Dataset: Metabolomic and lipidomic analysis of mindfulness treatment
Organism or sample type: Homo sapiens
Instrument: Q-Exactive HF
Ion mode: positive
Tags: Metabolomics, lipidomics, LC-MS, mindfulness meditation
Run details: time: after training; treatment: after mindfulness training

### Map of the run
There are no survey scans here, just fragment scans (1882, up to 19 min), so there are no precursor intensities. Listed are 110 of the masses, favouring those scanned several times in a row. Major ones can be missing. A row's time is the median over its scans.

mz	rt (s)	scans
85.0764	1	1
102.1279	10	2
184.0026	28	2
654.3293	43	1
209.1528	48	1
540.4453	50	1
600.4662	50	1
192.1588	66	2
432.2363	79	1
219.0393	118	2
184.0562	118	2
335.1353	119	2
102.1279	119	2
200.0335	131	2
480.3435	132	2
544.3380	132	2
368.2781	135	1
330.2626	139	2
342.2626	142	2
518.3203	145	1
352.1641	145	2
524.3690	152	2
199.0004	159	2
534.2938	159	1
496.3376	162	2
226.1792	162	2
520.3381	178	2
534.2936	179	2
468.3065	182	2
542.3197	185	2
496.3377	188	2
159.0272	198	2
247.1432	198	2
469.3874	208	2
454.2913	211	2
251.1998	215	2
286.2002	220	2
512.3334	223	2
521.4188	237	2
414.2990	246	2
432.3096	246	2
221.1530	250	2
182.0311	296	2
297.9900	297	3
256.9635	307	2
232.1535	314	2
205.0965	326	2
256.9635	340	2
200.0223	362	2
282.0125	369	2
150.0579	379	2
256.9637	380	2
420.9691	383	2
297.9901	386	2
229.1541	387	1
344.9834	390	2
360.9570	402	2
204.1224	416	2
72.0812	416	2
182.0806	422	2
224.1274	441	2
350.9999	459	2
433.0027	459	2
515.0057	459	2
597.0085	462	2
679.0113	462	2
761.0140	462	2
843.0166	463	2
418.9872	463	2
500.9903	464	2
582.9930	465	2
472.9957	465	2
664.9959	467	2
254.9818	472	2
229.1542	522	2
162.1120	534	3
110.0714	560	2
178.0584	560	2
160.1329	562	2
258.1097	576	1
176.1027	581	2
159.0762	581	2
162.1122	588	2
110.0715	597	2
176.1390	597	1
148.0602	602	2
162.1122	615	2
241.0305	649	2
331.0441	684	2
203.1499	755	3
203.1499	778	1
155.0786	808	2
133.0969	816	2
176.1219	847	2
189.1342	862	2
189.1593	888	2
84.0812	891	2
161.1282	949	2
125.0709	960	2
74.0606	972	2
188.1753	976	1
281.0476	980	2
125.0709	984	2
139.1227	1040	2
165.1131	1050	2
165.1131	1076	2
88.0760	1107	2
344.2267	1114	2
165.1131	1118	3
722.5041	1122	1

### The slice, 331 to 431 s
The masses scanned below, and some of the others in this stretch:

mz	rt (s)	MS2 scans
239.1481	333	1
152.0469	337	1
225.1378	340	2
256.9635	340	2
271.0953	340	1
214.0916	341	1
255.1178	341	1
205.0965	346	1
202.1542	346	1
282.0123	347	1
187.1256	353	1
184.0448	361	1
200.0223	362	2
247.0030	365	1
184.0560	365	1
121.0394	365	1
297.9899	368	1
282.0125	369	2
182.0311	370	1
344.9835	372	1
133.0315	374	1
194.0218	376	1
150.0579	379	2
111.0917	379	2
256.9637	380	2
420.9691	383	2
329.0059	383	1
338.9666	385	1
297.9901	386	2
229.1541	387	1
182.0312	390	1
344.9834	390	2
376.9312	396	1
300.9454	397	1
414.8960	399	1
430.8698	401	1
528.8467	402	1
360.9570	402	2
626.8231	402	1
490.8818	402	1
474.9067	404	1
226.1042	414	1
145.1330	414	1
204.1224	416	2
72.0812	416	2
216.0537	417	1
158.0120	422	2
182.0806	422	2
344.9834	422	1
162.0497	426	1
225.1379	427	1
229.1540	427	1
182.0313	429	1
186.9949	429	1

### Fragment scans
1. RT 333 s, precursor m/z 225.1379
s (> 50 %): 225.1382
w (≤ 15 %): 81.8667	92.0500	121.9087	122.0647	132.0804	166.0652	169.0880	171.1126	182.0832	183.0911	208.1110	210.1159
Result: C15H17N2+; most likely C15H16N2 as [M+H]+. No structure assigned. (p = 0.87).
Peak assignments: m/z 225.1382 C15H17N2+ (precursor); m/z 210.1159 C14H14N2+•; m/z 183.0911 C12H11N2+ loss of C3H6; m/z 182.0832 C12H10N2+•; m/z 169.0880 C12H11N+•; m/z 166.0652 C12H8N+ loss of C3H9N; m/z 132.0804 C9H10N+ loss of C6H7N; m/z 92.0500 C6H6N+

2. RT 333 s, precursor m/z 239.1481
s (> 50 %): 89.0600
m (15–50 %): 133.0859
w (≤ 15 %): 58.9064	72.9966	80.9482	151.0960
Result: [M+H]+ of C10H22O6; probably pentaethylene glycol, OCCOCCOCCOCCOCCO or a near isomer. (p = 0.89). Likely class: Organooxygen compounds.
Ranked candidates for C10H22O6 [M+H]+: pentaethylene glycol, OCCOCCOCCOCCOCCO: 44%; none of these: 56%
Peak assignments: m/z 151.0960 C6H15O4+ loss of C4H8O2; m/z 133.0859 C6H13O3+; m/z 89.0600 C4H9O2+

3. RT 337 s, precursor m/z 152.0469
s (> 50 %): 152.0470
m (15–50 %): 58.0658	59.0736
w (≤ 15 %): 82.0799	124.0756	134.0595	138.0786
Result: Small ions: 58.0658 C3H8N+. Formula candidates: C4H11NO3P+ 0.14.

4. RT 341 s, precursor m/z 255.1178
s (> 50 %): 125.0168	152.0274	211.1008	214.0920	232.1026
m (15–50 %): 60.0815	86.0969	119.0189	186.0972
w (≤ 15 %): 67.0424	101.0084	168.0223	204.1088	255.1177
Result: Small ions: 86.0969 C5H12N+, 60.0815 C3H10N+.

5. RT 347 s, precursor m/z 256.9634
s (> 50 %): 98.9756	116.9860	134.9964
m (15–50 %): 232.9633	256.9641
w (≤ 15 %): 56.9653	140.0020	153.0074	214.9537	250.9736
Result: Likely inorganic or metal-containing ion. (p = 0.80)

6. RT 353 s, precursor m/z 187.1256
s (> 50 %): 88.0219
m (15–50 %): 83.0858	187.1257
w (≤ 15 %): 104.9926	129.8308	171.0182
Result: C9H19N2S+; most likely C9H18N2S as [M+H]+. No structure assigned. (p = 0.91).
Ranked candidates for C9H18N2S [M+H]+: 3-cyclohexyl-1,1-dimethylthiourea, CN(C)C(=S)NC1CCCCC1: 23%; 3-butyl-2,3,6,7-tetrahydro-1,4-thiazepin-5-amine, CCCCC1CSCCC(N)=N1: 4%; none of these: 73%
Peak assignments: m/z 187.1257 C9H19N2S+ (precursor); m/z 88.0219 C3H6NS+ loss of C6H13N; m/z 83.0858 C6H11+

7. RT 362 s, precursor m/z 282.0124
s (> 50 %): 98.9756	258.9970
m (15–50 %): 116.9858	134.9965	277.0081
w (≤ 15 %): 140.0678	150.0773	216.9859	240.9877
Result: Probably not a sample metabolite as such: calcium adduct ion, CaC6H12NO9+. (p = 0.74)

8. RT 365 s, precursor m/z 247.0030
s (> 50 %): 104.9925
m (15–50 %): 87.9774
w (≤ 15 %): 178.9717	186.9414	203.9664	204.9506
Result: Likely inorganic or metal-containing ion. (p = 0.65)

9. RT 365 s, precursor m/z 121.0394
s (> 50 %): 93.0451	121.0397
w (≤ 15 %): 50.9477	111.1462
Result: C6H5N2O+; most likely C6H4N2O as [M+H]+. No structure assigned. (p = 0.92).
Peak assignments: m/z 121.0397 C6H5N2O+ (precursor); m/z 93.0451 C5H5N2+ loss of CO

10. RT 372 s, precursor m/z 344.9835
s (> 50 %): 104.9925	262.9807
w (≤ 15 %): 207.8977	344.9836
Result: Formula candidates: C11H9N2O7S2+ 0.48.

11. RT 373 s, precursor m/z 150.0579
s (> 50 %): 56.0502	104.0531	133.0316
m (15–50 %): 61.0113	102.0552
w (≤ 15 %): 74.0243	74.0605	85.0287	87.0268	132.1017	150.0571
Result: C5H11NO2S, seen as [M+H]+. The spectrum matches Methionine, CSCCC(N)C(=O)O (MSI level 2). Class: Organic acids and derivatives / Carboxylic acids and derivatives.
Peak assignments: m/z 150.0571 C5H12NO2S+ (precursor); m/z 133.0316 C5H9O2S+ loss of NH3; m/z 104.0531 C4H10NS+ loss of CH2O2; m/z 102.0552 C4H8NO2+ loss of CH4S; m/z 87.0268 C4H7S+ loss of CH5NO2; m/z 85.0287 C4H5O2+; m/z 74.0605 C3H8NO+ loss of C2H4OS; m/z 74.0243 C2H4NO2+ loss of C3H8S; m/z 61.0113 C2H5S+ loss of C3H7NO2; m/z 56.0502 C3H6N+ loss of C2H6O2S

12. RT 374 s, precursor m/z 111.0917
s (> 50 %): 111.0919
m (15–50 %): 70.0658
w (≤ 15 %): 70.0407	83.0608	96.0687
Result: Tentative composition C6H11N2+. (p = 0.80).
Peak assignments: m/z 111.0919 C6H11N2+ (precursor); m/z 83.0608 C4H7N2+ loss of C2H4; m/z 70.0658 C4H8N+ loss of C2H3N

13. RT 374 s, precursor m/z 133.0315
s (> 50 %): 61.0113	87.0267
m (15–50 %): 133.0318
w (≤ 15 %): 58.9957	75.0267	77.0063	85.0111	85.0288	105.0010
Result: Ion formula C5H9O2S+; adduct and structure open. (p = 1.00). Likely class: Lactones.
Peak assignments: m/z 133.0318 C5H9O2S+ (precursor); m/z 87.0267 C4H7S+ loss of CH2O2; m/z 85.0288 C4H5O2+ loss of CH4S; m/z 85.0111 C4H5S+ loss of CH4O2; m/z 61.0113 C2H5S+ loss of C3H4O2; m/z 58.9957 C2H3S+ loss of C3H6O2

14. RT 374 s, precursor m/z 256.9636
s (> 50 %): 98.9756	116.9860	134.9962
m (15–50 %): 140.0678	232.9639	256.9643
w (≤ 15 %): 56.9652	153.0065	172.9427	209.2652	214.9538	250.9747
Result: Likely inorganic or metal-containing ion. (p = 0.80)

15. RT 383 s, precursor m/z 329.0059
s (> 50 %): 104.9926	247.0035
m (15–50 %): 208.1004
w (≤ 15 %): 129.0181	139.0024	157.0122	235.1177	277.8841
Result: Formula candidates: C11H9N2O8S+ 0.46.

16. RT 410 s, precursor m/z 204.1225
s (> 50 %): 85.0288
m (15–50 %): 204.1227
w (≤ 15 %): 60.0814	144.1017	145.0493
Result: Ion formula C9H18NO4+; adduct and structure open. (p = 1.00). Likely class: Carboxylic acids and derivatives.
Peak assignments: m/z 204.1227 C9H18NO4+ (precursor); m/z 145.0493 C6H9O4+ loss of C3H9N; m/z 85.0288 C4H5O2+; m/z 60.0814 C3H10N+

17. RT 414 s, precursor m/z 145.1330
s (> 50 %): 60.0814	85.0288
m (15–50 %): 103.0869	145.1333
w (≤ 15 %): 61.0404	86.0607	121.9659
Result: C7H17N2O+; most likely C7H16N2O as [M+H]+. No structure assigned. (p = 0.97). Likely class: Organic carbonic acids and derivatives.
Ranked candidates for C7H16N2O [M+H]+: 1,3-Dipropan-2-ylurea, CC(C)NC(=O)NC(C)C: 11%; 1,3-dipropylurea, CCCNC(=O)NCCC: 5%; none of these: 84%
Peak assignments: m/z 145.1333 C7H17N2O+ (precursor); m/z 103.0869 C4H11N2O+ loss of C3H6; m/z 86.0607 C4H8NO+ loss of C3H9N; m/z 60.0814 C3H10N+ loss of C4H7NO

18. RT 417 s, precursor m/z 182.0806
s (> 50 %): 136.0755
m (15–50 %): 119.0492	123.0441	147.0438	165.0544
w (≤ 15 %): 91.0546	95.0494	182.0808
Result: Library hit: Tyrosine; C9H11NO3; [M+H]+; NC(Cc1ccc(O)cc1)C(=O)O. Belongs to Carboxylic acids and derivatives.
Peak assignments: m/z 182.0808 C9H12NO3+ (precursor); m/z 165.0544 C9H9O3+ loss of NH3; m/z 147.0438 C9H7O2+ loss of H2O + NH3; m/z 136.0755 C8H10NO+ loss of CH2O2; m/z 123.0441 C7H7O2+ loss of C2H5NO; m/z 119.0492 C8H7O+ loss of CH5NO2; m/z 95.0494 C6H7O+ loss of C3H5NO2; m/z 91.0546 C7H7+ loss of C2H5NO3

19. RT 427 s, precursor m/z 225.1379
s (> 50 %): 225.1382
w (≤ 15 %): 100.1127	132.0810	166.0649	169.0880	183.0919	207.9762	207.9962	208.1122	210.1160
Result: C15H17N2+; most likely C15H16N2 as [M+H]+. No structure assigned. (p = 0.86).
Peak assignments: m/z 225.1382 C15H17N2+ (precursor); m/z 210.1160 C14H14N2+•; m/z 208.1122 C15H14N+ loss of NH3; m/z 183.0919 C12H11N2+ loss of C3H6; m/z 169.0880 C12H11N+•; m/z 166.0649 C12H8N+ loss of C3H9N; m/z 132.0810 C9H10N+ loss of C6H7N

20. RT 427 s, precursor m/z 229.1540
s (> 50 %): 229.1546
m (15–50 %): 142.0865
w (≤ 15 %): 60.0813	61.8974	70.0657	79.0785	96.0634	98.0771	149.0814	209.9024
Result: Ion formula C11H21N2O3+; adduct and structure open. (p = 0.96). Likely class: Carboxylic acids and derivatives.
Ranked candidates: Tmap, CC(C(=O)N1CCCC1C(=O)[O-])[N+](C)(C)C as [M]+: 10%; C[N+](C)(C)CCC(=O)N1CCCC1C(=O)O as [M]+ (in silico): 3%; none of these: 87%
Peak assignments: m/z 229.1546 C11H21N2O3+ (precursor); m/z 142.0865 C7H12NO2+ loss of C4H9NO; m/z 70.0657 C4H8N+; m/z 60.0813 C3H10N+

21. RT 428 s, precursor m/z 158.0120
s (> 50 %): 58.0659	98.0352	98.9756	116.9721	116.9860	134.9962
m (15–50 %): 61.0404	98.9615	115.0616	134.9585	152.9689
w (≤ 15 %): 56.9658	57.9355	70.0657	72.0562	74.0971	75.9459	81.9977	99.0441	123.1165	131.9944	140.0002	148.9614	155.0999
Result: Likely inorganic or metal-containing ion. (p = 0.80)

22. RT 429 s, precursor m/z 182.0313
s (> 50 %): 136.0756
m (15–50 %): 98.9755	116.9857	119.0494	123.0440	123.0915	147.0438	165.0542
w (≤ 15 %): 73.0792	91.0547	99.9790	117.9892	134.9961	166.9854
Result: Unassigned.

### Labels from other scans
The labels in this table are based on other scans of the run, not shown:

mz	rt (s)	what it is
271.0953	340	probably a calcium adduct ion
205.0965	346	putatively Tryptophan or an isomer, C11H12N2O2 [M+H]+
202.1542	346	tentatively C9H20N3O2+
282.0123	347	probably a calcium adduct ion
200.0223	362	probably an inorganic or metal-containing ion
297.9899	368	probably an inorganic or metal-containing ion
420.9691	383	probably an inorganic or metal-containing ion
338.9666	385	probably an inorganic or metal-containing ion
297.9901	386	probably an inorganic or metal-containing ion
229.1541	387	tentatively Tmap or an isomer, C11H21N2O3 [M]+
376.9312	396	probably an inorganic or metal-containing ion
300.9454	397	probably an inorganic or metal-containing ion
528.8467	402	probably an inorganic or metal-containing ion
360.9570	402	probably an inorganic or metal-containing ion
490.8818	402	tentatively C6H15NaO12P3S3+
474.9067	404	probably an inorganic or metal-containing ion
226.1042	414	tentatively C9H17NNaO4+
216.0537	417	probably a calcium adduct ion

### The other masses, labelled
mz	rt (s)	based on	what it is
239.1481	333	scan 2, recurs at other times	likely pentaethylene glycol or an isomer, C10H22O6 [M+H]+, usually a lab contaminant (perhaps background, or a peak's tail)
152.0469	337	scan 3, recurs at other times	not assigned (perhaps background, or a peak's tail)
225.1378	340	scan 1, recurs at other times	probably C15H16N2 [M+H]+ (perhaps background, or a peak's tail)
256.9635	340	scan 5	probably an inorganic or metal-containing ion
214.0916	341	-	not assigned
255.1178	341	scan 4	not assigned
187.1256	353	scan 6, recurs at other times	probably C9H18N2S [M+H]+ (perhaps background, or a peak's tail)
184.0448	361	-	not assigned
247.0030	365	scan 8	probably an inorganic or metal-containing ion
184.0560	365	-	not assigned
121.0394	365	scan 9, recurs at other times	probably C6H4N2O [M+H]+ (perhaps background, or a peak's tail)
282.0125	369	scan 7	probably a calcium adduct ion
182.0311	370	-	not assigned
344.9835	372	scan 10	not assigned
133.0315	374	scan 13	C5H9O2S+
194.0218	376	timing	probably [M+2Na-H]+ of the molecule that gives 150.0579 (putatively Methionine)
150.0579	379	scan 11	putatively Methionine, C5H11NO2S [M+H]+
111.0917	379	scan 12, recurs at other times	tentatively C6H11N2+ (perhaps background, or a peak's tail)
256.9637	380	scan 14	probably an inorganic or metal-containing ion
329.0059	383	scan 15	not assigned
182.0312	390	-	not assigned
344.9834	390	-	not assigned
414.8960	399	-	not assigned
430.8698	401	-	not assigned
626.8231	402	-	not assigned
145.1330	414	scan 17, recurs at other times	probably C7H16N2O [M+H]+ (perhaps background, or a peak's tail)
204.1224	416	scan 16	C9H18NO4+
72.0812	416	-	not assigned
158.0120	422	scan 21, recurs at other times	probably an inorganic or metal-containing ion (perhaps background, or a peak's tail)
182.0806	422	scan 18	putatively Tyrosine, C9H11NO3 [M+H]+
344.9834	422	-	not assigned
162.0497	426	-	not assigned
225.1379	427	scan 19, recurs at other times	probably C15H16N2 [M+H]+ (perhaps background, or a peak's tail)
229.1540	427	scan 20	C11H21N2O3+
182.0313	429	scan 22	not assigned
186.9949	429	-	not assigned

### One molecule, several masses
- At 379 s, 2 masses probably come from one molecule, putatively Methionine (C5H11NO2S): 150.0579 [M+H]+ and 194.0218 [M+2Na-H]+.